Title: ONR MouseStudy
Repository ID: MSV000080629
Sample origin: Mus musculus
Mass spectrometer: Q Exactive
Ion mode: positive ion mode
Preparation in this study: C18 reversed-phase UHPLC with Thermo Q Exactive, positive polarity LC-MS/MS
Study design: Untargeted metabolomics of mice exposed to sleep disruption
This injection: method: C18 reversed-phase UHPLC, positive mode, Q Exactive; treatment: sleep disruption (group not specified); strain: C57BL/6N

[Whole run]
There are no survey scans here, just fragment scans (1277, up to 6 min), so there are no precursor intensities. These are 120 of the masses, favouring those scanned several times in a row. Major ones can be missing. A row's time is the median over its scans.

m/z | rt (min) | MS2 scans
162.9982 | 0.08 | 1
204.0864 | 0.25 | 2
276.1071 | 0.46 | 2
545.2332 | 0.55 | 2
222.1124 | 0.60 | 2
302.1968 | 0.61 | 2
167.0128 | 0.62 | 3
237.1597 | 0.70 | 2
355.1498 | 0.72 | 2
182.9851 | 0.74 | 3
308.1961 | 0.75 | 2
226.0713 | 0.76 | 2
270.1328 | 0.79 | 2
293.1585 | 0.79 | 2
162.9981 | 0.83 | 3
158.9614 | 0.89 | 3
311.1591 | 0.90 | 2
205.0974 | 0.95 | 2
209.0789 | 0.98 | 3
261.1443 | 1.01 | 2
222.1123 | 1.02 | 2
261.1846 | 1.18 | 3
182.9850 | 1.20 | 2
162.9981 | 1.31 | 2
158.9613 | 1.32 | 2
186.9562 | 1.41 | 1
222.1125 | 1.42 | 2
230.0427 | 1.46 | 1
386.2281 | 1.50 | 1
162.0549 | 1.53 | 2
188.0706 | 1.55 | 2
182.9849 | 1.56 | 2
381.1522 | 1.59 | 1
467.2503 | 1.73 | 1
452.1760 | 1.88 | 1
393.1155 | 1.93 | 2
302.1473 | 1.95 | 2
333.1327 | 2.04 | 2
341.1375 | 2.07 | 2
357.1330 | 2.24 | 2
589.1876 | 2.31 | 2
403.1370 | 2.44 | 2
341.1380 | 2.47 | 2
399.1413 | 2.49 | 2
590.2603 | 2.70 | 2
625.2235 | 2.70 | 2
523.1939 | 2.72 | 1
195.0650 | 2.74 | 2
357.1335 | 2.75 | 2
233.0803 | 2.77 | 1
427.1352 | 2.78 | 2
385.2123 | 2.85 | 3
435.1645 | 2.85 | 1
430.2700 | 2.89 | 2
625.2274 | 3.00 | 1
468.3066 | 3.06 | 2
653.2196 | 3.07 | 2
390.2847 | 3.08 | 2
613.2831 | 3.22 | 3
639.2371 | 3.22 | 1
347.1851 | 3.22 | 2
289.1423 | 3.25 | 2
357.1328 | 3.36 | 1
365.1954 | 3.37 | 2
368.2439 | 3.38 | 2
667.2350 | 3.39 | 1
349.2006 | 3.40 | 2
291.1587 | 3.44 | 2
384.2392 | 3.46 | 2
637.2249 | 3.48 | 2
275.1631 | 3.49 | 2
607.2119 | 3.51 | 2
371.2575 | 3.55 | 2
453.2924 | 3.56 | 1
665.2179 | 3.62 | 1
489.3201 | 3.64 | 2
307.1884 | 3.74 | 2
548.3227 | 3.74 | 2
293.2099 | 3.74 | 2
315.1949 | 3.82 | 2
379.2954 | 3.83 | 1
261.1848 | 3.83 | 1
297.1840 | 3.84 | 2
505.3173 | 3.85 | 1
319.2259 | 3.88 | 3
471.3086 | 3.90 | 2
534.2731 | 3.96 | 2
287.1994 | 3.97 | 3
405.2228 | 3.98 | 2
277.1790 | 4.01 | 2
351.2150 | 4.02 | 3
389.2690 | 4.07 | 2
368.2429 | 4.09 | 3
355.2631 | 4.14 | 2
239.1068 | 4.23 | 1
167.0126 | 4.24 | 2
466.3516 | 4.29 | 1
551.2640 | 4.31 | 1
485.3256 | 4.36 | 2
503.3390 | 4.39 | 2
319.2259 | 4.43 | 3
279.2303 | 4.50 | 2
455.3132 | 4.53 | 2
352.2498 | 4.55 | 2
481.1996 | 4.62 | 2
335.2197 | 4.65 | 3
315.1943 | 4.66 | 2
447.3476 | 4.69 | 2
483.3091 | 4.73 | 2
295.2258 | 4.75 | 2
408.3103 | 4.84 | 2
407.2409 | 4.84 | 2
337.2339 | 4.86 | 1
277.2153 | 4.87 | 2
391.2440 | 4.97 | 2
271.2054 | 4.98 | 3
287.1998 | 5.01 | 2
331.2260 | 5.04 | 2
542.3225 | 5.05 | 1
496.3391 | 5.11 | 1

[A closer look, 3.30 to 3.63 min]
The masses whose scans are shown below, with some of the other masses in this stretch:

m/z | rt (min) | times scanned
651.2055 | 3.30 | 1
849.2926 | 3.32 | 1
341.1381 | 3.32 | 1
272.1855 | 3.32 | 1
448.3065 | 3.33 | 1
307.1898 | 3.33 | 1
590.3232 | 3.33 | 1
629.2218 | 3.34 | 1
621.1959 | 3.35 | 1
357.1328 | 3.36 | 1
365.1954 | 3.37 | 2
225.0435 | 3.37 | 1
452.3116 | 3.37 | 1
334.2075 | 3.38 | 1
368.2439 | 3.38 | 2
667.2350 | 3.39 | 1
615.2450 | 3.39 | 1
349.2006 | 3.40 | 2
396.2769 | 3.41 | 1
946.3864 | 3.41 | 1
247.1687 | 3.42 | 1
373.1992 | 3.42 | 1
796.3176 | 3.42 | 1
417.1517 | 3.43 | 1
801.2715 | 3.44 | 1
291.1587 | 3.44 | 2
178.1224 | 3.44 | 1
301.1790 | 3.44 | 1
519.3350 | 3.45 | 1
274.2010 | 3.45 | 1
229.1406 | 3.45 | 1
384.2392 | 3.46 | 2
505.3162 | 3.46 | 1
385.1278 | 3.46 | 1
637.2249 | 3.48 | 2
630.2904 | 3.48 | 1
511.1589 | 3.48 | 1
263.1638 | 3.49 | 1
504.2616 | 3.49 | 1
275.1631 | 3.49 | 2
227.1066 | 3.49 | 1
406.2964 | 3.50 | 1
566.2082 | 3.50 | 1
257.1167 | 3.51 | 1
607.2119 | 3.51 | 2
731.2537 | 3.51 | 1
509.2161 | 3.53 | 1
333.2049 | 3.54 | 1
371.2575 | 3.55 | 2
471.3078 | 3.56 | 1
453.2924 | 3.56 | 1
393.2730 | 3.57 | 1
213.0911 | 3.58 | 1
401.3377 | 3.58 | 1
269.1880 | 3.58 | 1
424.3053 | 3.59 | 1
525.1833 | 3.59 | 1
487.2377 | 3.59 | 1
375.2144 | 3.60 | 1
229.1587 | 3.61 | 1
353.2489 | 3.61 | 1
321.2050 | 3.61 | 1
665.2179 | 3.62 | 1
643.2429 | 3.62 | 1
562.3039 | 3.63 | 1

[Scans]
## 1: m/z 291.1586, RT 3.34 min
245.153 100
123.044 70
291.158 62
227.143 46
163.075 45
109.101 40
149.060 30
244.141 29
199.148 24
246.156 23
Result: C17H23O4+; most likely C17H22O4 as [M+H]+. No structure assigned.
Structure candidates for C17H22O4 [M+H]+, most likely first:
- CC1(C(=O)O)CCCC2(C)C3CCC(=O)C=C3C(=O)CC12, p=0.37
- something else, p=0.63
Assigned peaks:
- m/z 291.158 C17H23O4+ precursor
- m/z 245.153 C16H21O2+ (loss of CH2O2)
- m/z 227.143 C16H19O+ (loss of CH2O2 + H2O)
- m/z 199.148 C15H19+ (loss of C2H4O4)
- m/z 163.075 C10H11O2+
- m/z 149.060 C9H9O2+
- m/z 123.044 C7H7O2+
- m/z 109.101 C8H13+

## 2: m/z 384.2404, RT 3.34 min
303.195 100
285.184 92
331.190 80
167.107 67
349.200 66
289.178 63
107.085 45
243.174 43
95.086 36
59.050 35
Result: C20H34NO6+; most likely C20H30O6 as [M+NH4]+. No structure assigned.
Assigned peaks:
- m/z 349.200 C20H29O5+ (loss of H2O + NH3)
- m/z 331.190 C20H27O4+ (loss of 2 H2O + NH3)
- m/z 303.195 C19H27O3+
- m/z 289.178 C18H25O3+
- m/z 285.184 C19H25O2+
- m/z 243.174 C17H23O+
- m/z 167.107 C10H15O2+
- m/z 107.085 C8H11+
- m/z 95.086 C7H11+
- m/z 59.050 C3H7O+

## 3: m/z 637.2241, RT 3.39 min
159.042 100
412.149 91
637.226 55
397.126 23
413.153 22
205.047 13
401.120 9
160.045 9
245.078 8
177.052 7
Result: C32H38NaO12+; most likely C32H38O12 as [M+Na]+. No structure assigned.
Assigned peaks:
- m/z 637.226 C32H38NaO12+ precursor
- m/z 245.078 C12H14NaO4+
- m/z 205.047 C9H10NaO4+
- m/z 177.052 C8H10NaO3+
- m/z 159.042 C8H8NaO2+

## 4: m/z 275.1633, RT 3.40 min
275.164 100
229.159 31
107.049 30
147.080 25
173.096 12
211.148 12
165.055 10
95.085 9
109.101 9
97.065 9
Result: Composition C17H23O3+; not identified further.
Assigned peaks:
- m/z 275.164 C17H23O3+ precursor
- m/z 229.159 C16H21O+ (loss of CH2O2)
- m/z 211.148 C16H19+ (loss of CH2O2 + H2O)
- m/z 173.096 C12H13O+
- m/z 165.055 C9H9O3+
- m/z 147.080 C10H11O+
- m/z 109.101 C8H13+
- m/z 107.049 C7H7O+
- m/z 97.065 C6H9O+
- m/z 95.085 C7H11+

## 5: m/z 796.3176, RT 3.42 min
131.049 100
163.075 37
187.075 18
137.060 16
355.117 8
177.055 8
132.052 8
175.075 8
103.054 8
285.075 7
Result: [M+NH4]+ of C41H46O15; best candidate, uncertain: COc1cc(C(O)C(CO)Oc2ccc(C(O)C(CO)Oc3c(OC)cc(C4Oc5c(OC)cc(C=CC=O)cc5C4CO)cc3OC)cc2OC)ccc1O. Another ion of the same compound would help confirm this.
Assigned peaks:
- m/z 355.117 C20H19O6+
- m/z 285.075 C16H13O5+
- m/z 187.075 C12H11O2+
- m/z 177.055 C10H9O3+
- m/z 175.075 C11H11O2+
- m/z 163.075 C10H11O2+
- m/z 137.060 C8H9O2+
- m/z 131.049 C9H7O+
- m/z 103.054 C8H7+

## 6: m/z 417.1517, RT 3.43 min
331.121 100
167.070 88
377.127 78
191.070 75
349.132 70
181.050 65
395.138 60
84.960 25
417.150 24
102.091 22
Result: Best ion formula, uncertain: C22H25O8+. This scan alone may not settle the call.

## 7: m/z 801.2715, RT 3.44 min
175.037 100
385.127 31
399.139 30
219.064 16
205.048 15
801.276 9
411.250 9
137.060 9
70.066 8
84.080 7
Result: Appears at about the same time as scan 5, and together they fit one molecule, C41H46O15, as [M+NH4]+ there and [M+Na]+ here. [M+Na]+ of C41H46O15; best candidate, uncertain: COc1cc(C(O)C(CO)Oc2ccc(C(O)C(CO)Oc3c(OC)cc(C4Oc5c(OC)cc(C=CC=O)cc5C4CO)cc3OC)cc2OC)ccc1O.
Structure candidates for C41H46O15 [M+Na]+, most likely first:
- COc1cc(C(O)C(CO)Oc2ccc(C(O)C(CO)Oc3c(OC)cc(C4Oc5c(OC)cc(C=CC=O)cc5C4CO)cc3OC)cc2OC)ccc1O, p=0.62
- something else, p=0.38
Assigned peaks:
- m/z 801.276 C41H46NaO15+ precursor
- m/z 205.048 C9H10NaO4+
- m/z 175.037 C8H8NaO3+
- m/z 137.060 C8H9O2+

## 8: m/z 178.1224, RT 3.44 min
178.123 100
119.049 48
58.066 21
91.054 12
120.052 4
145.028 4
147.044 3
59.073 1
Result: Composition C11H16NO+; not identified further. Class: Benzene and substituted derivatives.
Structure candidates for C11H16NO [M]+, most likely first:
- (3-formylphenyl)methyl-trimethylazanium, C[N+](C)(C)Cc1cccc(C=O)c1, p=0.34
- (2-formylphenyl)methyl-trimethylazanium, C[N+](C)(C)Cc1ccccc1C=O, p=0.27
- trimethyl(phenacyl)azanium, C[N+](C)(C)CC(=O)c1ccccc1, p=0.16
- (4-formylphenyl)methyl-trimethylazanium, C[N+](C)(C)Cc1ccc(C=O)cc1, p=0.04
- something else, p=0.19
Assigned peaks:
- m/z 178.123 C11H16NO+ precursor
- m/z 119.049 C8H7O+ (loss of C3H9N)
- m/z 91.054 C7H7+ (loss of C4H9NO)
- m/z 58.066 C3H8N+

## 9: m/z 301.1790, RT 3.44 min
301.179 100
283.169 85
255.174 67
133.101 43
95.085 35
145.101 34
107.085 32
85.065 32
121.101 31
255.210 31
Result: Composition C19H25O3+; not identified further.
Assigned peaks:
- m/z 301.179 C19H25O3+ precursor
- m/z 283.169 C19H23O2+ (loss of H2O)
- m/z 255.174 C18H23O+ (loss of CH2O2)
- m/z 145.101 C11H13+
- m/z 133.101 C10H13+
- m/z 121.101 C9H13+
- m/z 107.085 C8H11+
- m/z 95.085 C7H11+
- m/z 85.065 C5H9O+

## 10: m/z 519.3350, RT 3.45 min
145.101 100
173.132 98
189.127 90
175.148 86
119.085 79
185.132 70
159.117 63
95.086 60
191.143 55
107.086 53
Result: C30H47O7+; most likely C30H46O7 as [M+H]+. No structure assigned.
Assigned peaks:
- m/z 191.143 C13H19O+
- m/z 189.127 C13H17O+
- m/z 185.132 C14H17+
- m/z 175.148 C13H19+
- m/z 173.132 C13H17+
- m/z 159.117 C12H15+
- m/z 145.101 C11H13+
- m/z 119.085 C9H11+
- m/z 107.086 C8H11+
- m/z 95.086 C7H11+

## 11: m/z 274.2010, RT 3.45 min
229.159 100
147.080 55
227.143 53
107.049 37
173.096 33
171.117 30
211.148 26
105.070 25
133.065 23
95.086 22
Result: Composition C14H28NO4+; not identified further. This scan alone may not settle the call.
Assigned peaks:
- m/z 171.117 C13H15+
- m/z 147.080 C10H11O+
- m/z 133.065 C9H9O+
- m/z 107.049 C7H7O+
- m/z 105.070 C8H9+
- m/z 95.086 C7H11+

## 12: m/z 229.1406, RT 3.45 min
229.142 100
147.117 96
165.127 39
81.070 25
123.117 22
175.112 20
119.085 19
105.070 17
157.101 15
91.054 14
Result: Composition C12H21O4+; not identified further.
Assigned peaks:
- m/z 229.142 C12H21O4+ precursor
- m/z 175.112 C12H15O+ (loss of 3 H2O)
- m/z 165.127 C11H17O+ (loss of CH2O2 + H2O)
- m/z 157.101 C12H13+
- m/z 147.117 C11H15+
- m/z 123.117 C9H15+
- m/z 119.085 C9H11+
- m/z 105.070 C8H9+
- m/z 91.054 C7H7+
- m/z 81.070 C6H9+

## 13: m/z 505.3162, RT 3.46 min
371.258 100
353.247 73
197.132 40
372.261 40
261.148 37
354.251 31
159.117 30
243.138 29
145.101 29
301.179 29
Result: C29H45O7+; most likely C29H44O7 as [M+H]+. No structure assigned. This scan alone may not settle the call.
Assigned peaks:
- m/z 371.258 C24H35O3+
- m/z 353.247 C24H33O2+
- m/z 301.179 C19H25O3+
- m/z 261.148 C16H21O3+
- m/z 243.138 C16H19O2+
- m/z 197.132 C15H17+
- m/z 159.117 C12H15+
- m/z 145.101 C11H13+

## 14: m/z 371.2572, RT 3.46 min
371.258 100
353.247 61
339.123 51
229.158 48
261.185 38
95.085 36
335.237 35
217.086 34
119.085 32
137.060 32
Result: Composition C24H35O3+; not identified further.
Assigned peaks:
- m/z 371.258 C24H35O3+ precursor
- m/z 353.247 C24H33O2+ (loss of H2O)
- m/z 335.237 C24H31O+ (loss of 2 H2O)
- m/z 261.185 C17H25O2+
- m/z 229.158 C16H21O+
- m/z 217.086 C13H13O3+
- m/z 137.060 C8H9O2+
- m/z 119.085 C9H11+
- m/z 95.085 C7H11+

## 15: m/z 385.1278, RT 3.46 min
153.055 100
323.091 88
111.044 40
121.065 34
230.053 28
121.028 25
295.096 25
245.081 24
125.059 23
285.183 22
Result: Best ion formula, uncertain: C21H21O7+.
Assigned peaks:
- m/z 323.091 C19H15O5+ (loss of C2H6O2)
- m/z 295.096 C18H15O4+ (loss of C3H6O3)
- m/z 245.081 C14H13O4+
- m/z 153.055 C8H9O3+
- m/z 125.059 C7H9O2+
- m/z 121.065 C8H9O+
- m/z 121.028 C7H5O2+
- m/z 111.044 C6H7O2+

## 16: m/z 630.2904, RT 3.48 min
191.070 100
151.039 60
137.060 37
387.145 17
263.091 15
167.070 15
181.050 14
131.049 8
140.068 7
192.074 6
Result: C33H44NO11+; most likely C33H40O11 as [M+NH4]+. No structure assigned.
Assigned peaks:
- m/z 387.145 C21H23O7+
- m/z 263.091 C14H15O5+
- m/z 191.070 C11H11O3+
- m/z 181.050 C9H9O4+
- m/z 167.070 C9H11O3+
- m/z 151.039 C8H7O3+
- m/z 137.060 C8H9O2+
- m/z 131.049 C9H7O+

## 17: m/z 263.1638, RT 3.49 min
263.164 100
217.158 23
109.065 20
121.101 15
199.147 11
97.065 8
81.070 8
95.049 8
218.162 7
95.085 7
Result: Composition C16H23O3+; not identified further.
Assigned peaks:
- m/z 263.164 C16H23O3+ precursor
- m/z 217.158 C15H21O+ (loss of CH2O2)
- m/z 199.147 C15H19+ (loss of CH2O2 + H2O)
- m/z 121.101 C9H13+
- m/z 109.065 C7H9O+
- m/z 97.065 C6H9O+
- m/z 95.085 C7H11+
- m/z 95.049 C6H7O+
- m/z 81.070 C6H9+

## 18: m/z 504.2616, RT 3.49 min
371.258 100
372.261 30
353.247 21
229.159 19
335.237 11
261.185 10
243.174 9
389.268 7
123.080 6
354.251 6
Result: Composition C24H42NO8S+; not identified further.

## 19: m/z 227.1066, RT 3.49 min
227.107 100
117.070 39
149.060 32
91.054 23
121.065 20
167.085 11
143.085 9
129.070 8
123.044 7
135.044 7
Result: [M+H]+ of C15H14O2; best candidate, uncertain: Pinosylvin methyl ether, COc1cc(O)cc(C=Cc2ccccc2)c1. Class: Stilbenes.
Structure candidates for C15H14O2 [M+H]+, most likely first:
- Pinosylvin methyl ether, COc1cc(O)cc(C=Cc2ccccc2)c1, p=0.65
- C=C1C(OC)=CC(=O)C1C=Cc1ccccc1, p=0.04
- 5-methoxy-2-[(E)-2-phenylethenyl]phenol, COc1ccc(C=Cc2ccccc2)c(O)c1, p=0.03
- something else, p=0.28
Assigned peaks:
- m/z 227.107 C15H15O2+ precursor
- m/z 167.085 C13H11+ (loss of C2H4O2)
- m/z 149.060 C9H9O2+ (loss of C6H6)
- m/z 143.085 C11H11+ (loss of C4H4O2)
- m/z 135.044 C8H7O2+ (loss of C7H8)
- m/z 129.070 C10H9+ (loss of C5H6O2)
- m/z 123.044 C7H7O2+
- m/z 121.065 C8H9O+
- m/z 117.070 C9H9+
- m/z 91.054 C7H7+

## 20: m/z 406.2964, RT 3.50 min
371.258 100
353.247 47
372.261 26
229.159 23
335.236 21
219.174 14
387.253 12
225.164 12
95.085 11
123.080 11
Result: C24H40NO4+; most likely C24H36O4 as [M+NH4]+. No structure assigned. This scan alone may not settle the call.
Structure candidates for C24H36O4 [M+NH4]+, most likely first:
- 3,12-Diketocholanic acid, CC(CCC(=O)O)C1CCC2C3CCC4CC(=O)CCC4(C)C3CC(=O)C12C, p=0.36
- 3,6-Diketocholanic acid, CC(CCC(=O)O)C1CCC2C3CC(=O)C4CC(=O)CCC4(C)C3CCC12C, p=0.04
- something else, p=0.60
Assigned peaks:
- m/z 371.258 C24H35O3+ (loss of H2O + NH3)
- m/z 353.247 C24H33O2+ (loss of 2 H2O + NH3)
- m/z 335.236 C24H31O+
- m/z 229.159 C16H21O+
- m/z 219.174 C15H23O+
- m/z 123.080 C8H11O+
- m/z 95.085 C7H11+

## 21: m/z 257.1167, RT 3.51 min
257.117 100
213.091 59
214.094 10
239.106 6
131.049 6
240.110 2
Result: Composition C16H17O3+; not identified further.
Assigned peaks:
- m/z 257.117 C16H17O3+ precursor
- m/z 239.106 C16H15O2+ (loss of H2O)
- m/z 213.091 C14H13O2+ (loss of C2H4O)
- m/z 131.049 C9H7O+

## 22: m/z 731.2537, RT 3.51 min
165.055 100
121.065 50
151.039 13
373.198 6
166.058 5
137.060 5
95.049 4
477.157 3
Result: Best ion formula, uncertain: C36H43O16+.
Assigned peaks:
- m/z 373.198 C22H29O5+
- m/z 165.055 C9H9O3+
- m/z 151.039 C8H7O3+
- m/z 137.060 C8H9O2+
- m/z 121.065 C8H9O+

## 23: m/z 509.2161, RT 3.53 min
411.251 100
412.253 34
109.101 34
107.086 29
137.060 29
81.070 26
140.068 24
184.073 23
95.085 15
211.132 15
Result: C24H38NaO8S+; most likely C24H38O8S as [M+Na]+. No structure assigned. Class: Steroids and steroid derivatives. This scan alone may not settle the call.
Structure candidates for C24H38O8S [M+Na]+, most likely first:
- CC(CCC(=O)O)C1CCC2C3C(O)CC4CC(OS(=O)(=O)O)CCC4(C)C3CC(=O)C12C (in silico), p=0.12
- CC(CCC(=O)O)C1CCC2C3C(OS(=O)(=O)O)CC4CC(=O)CCC4(C)C3CC(O)C12C, p=0.11
- CC(CCC(=O)O)C1CCC2C3C(=O)CC4CC(O)CCC4(C)C3CC(OS(=O)(=O)O)C12C (in silico), p=0.03
- something else, p=0.74
Assigned peaks:
- m/z 411.251 C24H36NaO4+ (loss of H2O4S)
- m/z 211.132 C12H19O3+
- m/z 137.060 C8H9O2+
- m/z 109.101 C8H13+
- m/z 107.086 C8H11+
- m/z 95.085 C7H11+
- m/z 81.070 C6H9+

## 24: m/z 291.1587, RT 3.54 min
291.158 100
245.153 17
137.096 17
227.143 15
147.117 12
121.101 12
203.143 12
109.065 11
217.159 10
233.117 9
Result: Composition C17H23O4+; not identified further.
Assigned peaks:
- m/z 291.158 C17H23O4+ precursor
- m/z 245.153 C16H21O2+ (loss of CH2O2)
- m/z 233.117 C14H17O3+ (loss of C3H6O)
- m/z 227.143 C16H19O+ (loss of CH2O2 + H2O)
- m/z 217.159 C15H21O+ (loss of C2H2O3)
- m/z 203.143 C14H19O+ (loss of C3H4O3)
- m/z 147.117 C11H15+
- m/z 137.096 C9H13O+
- m/z 121.101 C9H13+
- m/z 109.065 C7H9O+

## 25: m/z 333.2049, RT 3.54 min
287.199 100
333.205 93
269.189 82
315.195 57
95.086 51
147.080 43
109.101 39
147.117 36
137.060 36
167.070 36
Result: Composition C20H29O4+; not identified further.
Assigned peaks:
- m/z 333.205 C20H29O4+ precursor
- m/z 315.195 C20H27O3+ (loss of H2O)
- m/z 287.199 C19H27O2+ (loss of CH2O2)
- m/z 269.189 C19H25O+ (loss of CH2O2 + H2O)
- m/z 167.070 C9H11O3+
- m/z 147.117 C11H15+
- m/z 147.080 C10H11O+
- m/z 137.060 C8H9O2+
- m/z 109.101 C8H13+
- m/z 95.086 C7H11+

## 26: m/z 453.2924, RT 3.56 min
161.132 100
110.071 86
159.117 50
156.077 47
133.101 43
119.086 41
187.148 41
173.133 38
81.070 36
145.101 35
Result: Small ions: 173.133 C13H17+, 161.132 C12H17+, 159.117 C12H15+, 145.101 C11H13+, 133.101 C10H13+, 119.086 C9H11+, 81.070 C6H9+.

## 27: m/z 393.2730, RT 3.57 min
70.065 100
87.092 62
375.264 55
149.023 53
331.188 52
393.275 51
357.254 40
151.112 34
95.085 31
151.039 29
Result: Best ion formula, uncertain: C22H37N2O4+.
Assigned peaks:
- m/z 393.275 C22H37N2O4+ precursor
- m/z 375.264 C22H35N2O3+ (loss of H2O)
- m/z 357.254 C22H33N2O2+ (loss of 2 H2O)
- m/z 151.112 C10H15O+
- m/z 151.039 C8H7O3+
- m/z 149.023 C8H5O3+
- m/z 95.085 C7H11+
- m/z 87.092 C4H11N2+
- m/z 70.065 C4H8N+

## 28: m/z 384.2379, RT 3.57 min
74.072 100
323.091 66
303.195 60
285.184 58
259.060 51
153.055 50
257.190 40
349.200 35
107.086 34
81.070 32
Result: [M+NH4]+ of C20H30O6, probably CC1CCC2(C)C(CC(O)C(O)C23CO3)C1(C)CCC1=CC(O)OC1=O.
Structure candidates for C20H30O6 [M+NH4]+, most likely first:
- CC1CCC2(C)C(CC(O)C(O)C23CO3)C1(C)CCC1=CC(O)OC1=O, p=0.82
- something else, p=0.18
Assigned peaks:
- m/z 349.200 C20H29O5+ (loss of H2O + NH3)
- m/z 303.195 C19H27O3+
- m/z 285.184 C19H25O2+
- m/z 257.190 C18H25O+
- m/z 153.055 C8H9O3+
- m/z 107.086 C8H11+
- m/z 81.070 C6H9+

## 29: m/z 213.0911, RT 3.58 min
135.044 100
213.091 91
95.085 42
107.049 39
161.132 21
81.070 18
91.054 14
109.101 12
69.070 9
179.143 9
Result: Composition C14H13O2+; not identified further.
Assigned peaks:
- m/z 213.091 C14H13O2+ precursor
- m/z 135.044 C8H7O2+ (loss of C6H6)
- m/z 107.049 C7H7O+
- m/z 91.054 C7H7+
- m/z 81.070 C6H9+

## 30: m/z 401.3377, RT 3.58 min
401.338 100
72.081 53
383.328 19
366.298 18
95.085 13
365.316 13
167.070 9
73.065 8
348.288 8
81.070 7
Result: C22H45N2O4+; most likely C22H44N2O4 as [M+H]+. No structure assigned.
Assigned peaks:
- m/z 401.338 C22H45N2O4+ precursor
- m/z 383.328 C22H43N2O3+ (loss of H2O)
- m/z 366.298 C22H40NO3+ (loss of H2O + NH3)
- m/z 365.316 C22H41N2O2+ (loss of 2 H2O)
- m/z 348.288 C22H38NO2+ (loss of 2 H2O + NH3)
- m/z 167.070 C9H11O3+
- m/z 95.085 C7H11+
- m/z 81.070 C6H9+
- m/z 73.065 C4H9O+
- m/z 72.081 C4H10N+

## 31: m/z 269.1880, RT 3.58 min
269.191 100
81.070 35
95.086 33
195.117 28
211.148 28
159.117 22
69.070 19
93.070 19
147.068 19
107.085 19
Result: Best ion formula, uncertain: C19H25O+. This scan alone may not settle the call.
Assigned peaks:
- m/z 269.191 C19H25O+ precursor
- m/z 211.148 C16H19+ (loss of C3H6O)
- m/z 195.117 C15H15+ (loss of C4H10O)
- m/z 159.117 C12H15+
- m/z 107.085 C8H11+
- m/z 95.086 C7H11+
- m/z 93.070 C7H9+
- m/z 81.070 C6H9+
- m/z 69.070 C5H9+

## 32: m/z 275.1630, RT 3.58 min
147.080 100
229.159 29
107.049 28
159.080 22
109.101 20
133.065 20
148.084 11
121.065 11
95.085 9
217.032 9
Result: C17H23O3+; most likely C17H22O3 as [M+H]+. No structure assigned. Class: Prenol lipids.
Structure candidates for C17H22O3 [M+H]+, most likely first:
- Podocarpic acid, CC1(C(=O)O)CCCC2(C)c3cc(O)ccc3CCC12, p=0.51
- 13-Hydroxy-8,11,13-podocarpatrien-18-oic acid, CC1(C(=O)O)CCCC2(C)c3ccc(O)cc3CCC12, p=0.09
- CC12CCC(=O)C=C1CCC1C2=CCCC1(C)C(=O)O, p=0.07
- something else, p=0.33
Assigned peaks:
- m/z 229.159 C16H21O+ (loss of CH2O2)
- m/z 159.080 C11H11O+
- m/z 147.080 C10H11O+
- m/z 133.065 C9H9O+
- m/z 121.065 C8H9O+
- m/z 109.101 C8H13+
- m/z 107.049 C7H7O+
- m/z 95.085 C7H11+

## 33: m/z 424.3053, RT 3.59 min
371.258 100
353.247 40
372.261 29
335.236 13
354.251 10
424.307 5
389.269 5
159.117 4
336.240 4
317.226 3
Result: [M+NH4]+ of C24H38O5; probably 3-Dehydrocholic acid, CC(CCC(=O)O)C1CCC2C3C(O)CC4CC(=O)CCC4(C)C3CC(O)C12C or a near isomer.
Structure candidates for C24H38O5 [M+NH4]+, most likely first:
- 3-Dehydrocholic acid, CC(CCC(=O)O)C1CCC2C3C(O)CC4CC(=O)CCC4(C)C3CC(O)C12C, p=0.39
- something else, p=0.61
Assigned peaks:
- m/z 424.307 C24H42NO5+ precursor
- m/z 389.269 C24H37O4+ (loss of H2O + NH3)
- m/z 371.258 C24H35O3+ (loss of 2 H2O + NH3)
- m/z 353.247 C24H33O2+
- m/z 335.236 C24H31O+
- m/z 159.117 C12H15+

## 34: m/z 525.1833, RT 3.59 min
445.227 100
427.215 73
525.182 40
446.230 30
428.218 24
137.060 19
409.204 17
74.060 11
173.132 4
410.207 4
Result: Precursor loses SO3 to 445.227. Small ions: 74.060 C3H8NO+.

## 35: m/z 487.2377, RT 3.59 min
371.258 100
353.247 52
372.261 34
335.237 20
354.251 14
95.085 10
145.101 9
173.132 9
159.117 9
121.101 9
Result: Elutes with scan 23, and together they fit one molecule, C24H38O8S, as [M+Na]+ there and [M+H]+ here. That would make the ion C24H39O8S+.

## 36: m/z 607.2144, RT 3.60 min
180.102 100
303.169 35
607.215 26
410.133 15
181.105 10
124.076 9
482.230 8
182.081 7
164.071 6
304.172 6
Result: Composition C31H36NaO11+; not identified further. This scan alone may not settle the call. Some main peaks are unassigned, so the spectrum may be mixed.

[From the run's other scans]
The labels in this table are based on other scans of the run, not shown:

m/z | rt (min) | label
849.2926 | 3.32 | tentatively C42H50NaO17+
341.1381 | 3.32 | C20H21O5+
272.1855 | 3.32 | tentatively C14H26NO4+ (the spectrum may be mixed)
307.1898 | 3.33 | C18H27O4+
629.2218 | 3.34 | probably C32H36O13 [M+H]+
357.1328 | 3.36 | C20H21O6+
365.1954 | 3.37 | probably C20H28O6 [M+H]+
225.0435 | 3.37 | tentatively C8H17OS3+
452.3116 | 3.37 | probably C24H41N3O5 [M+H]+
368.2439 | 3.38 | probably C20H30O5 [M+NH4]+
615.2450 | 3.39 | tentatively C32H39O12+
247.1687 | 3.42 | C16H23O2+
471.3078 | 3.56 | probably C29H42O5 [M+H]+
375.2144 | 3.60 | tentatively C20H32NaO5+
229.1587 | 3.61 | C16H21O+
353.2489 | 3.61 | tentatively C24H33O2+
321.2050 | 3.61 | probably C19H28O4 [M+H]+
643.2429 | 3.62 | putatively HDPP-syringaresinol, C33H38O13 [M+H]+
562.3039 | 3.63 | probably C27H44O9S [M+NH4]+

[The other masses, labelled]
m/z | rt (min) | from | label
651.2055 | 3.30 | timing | probably [M+Na]+ of the molecule that gives 629.2218 (C32H36O13)
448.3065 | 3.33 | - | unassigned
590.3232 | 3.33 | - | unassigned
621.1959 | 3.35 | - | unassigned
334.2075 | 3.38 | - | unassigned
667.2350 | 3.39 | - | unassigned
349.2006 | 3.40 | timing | probably [M+H-H2O]+ of the molecule that gives 384.2392 (C20H30O6)
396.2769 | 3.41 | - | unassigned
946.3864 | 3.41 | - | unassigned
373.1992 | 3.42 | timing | probably [M+Na]+ of the molecule that gives 368.2439 (C20H30O5)
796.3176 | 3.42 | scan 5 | tentatively COc1cc(C(O)C(CO)Oc2ccc(C(O)C(CO)Oc3c(OC)cc(C4Oc5c(OC)cc(C=CC=O)cc5C4CO)cc3OC)cc2OC)ccc1O, C41H46O15 [M+NH4]+
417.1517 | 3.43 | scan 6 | tentatively C22H25O8+
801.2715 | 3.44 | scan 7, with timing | probably [M+Na]+ of the molecule that gives 796.3176 (C41H46O15)
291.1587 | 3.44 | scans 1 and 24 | probably C17H22O4 [M+H]+
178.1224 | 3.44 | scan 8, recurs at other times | C11H16NO+ (perhaps background, or a peak's tail)
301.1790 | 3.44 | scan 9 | C19H25O3+
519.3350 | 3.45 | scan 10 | probably C30H46O7 [M+H]+
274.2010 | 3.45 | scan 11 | probably C14H28NO4+
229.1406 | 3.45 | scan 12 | C12H21O4+
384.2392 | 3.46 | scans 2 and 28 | likely CC1CCC2(C)C(CC(O)C(O)C23CO3)C1(C)CCC1=CC(O)OC1=O, C20H30O6 [M+NH4]+
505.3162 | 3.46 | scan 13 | probably C29H44O7 [M+H]+
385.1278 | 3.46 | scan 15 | tentatively C21H21O7+
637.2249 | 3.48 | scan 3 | probably C32H38O12 [M+Na]+
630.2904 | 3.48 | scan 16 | probably C33H40O11 [M+NH4]+
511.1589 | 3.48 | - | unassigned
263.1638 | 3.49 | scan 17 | C16H23O3+
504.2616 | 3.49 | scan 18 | probably C24H42NO8S+
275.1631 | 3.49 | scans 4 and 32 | probably C17H22O3 [M+H]+
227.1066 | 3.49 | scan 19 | tentatively Pinosylvin methyl ether, C15H14O2 [M+H]+
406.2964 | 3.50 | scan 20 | probably C24H36O4 [M+NH4]+
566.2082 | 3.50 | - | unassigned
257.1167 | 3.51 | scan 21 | C16H17O3+
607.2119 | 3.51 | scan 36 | probably C31H36NaO11+ (the spectrum may be mixed)
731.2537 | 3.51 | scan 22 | tentatively C36H43O16+
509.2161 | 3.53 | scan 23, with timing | probably [M+Na]+ of the molecule that gives 487.2377 (C24H38O8S)
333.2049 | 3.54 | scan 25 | C20H29O4+
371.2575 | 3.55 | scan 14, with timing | probably [M+H-H2O]+ of the molecule that gives 406.2964 (C24H36O4)
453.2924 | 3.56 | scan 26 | unassigned
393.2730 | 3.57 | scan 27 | tentatively C22H37N2O4+
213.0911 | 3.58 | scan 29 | C14H13O2+
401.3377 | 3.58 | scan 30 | probably C22H44N2O4 [M+H]+
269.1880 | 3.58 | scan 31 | tentatively C19H25O+
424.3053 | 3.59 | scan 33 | likely 3-Dehydrocholic acid or an isomer, C24H38O5 [M+NH4]+
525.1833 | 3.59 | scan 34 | unassigned
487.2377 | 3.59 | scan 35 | probably C24H38O8S [M+H]+ (the spectrum may be mixed)
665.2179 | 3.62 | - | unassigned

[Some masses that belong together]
- At 3.34 min, 2 masses probably come from one molecule, C32H36O13: 629.2218 [M+H]+ and 651.2055 [M+Na]+.
- At 3.38 min, 2 masses probably come from one molecule, C20H30O5: 368.2439 [M+NH4]+ and 373.1992 [M+Na]+.
- At 3.42 min, 2 masses probably come from one molecule, tentatively COc1cc(C(O)C(CO)Oc2ccc(C(O)C(CO)Oc3c(OC)cc(C4Oc5c(OC)cc(C=CC=O)cc5C4CO)cc3OC)cc2OC)ccc1O (C41H46O15): 796.3176 [M+NH4]+ and 801.2715 [M+Na]+.
- At 3.46 min, 2 masses probably come from one molecule, likely CC1CCC2(C)C(CC(O)C(O)C23CO3)C1(C)CCC1=CC(O)OC1=O (C20H30O6): 384.2392 [M+NH4]+ and 349.2006 [M+H-H2O]+.
- At 3.50 min, 2 masses probably come from one molecule, C24H36O4: 406.2964 [M+NH4]+ and 371.2575 [M+H-H2O]+.
- At 3.59 min, 2 masses probably come from one molecule, C24H38O8S: 487.2377 [M+H]+ and 509.2161 [M+Na]+.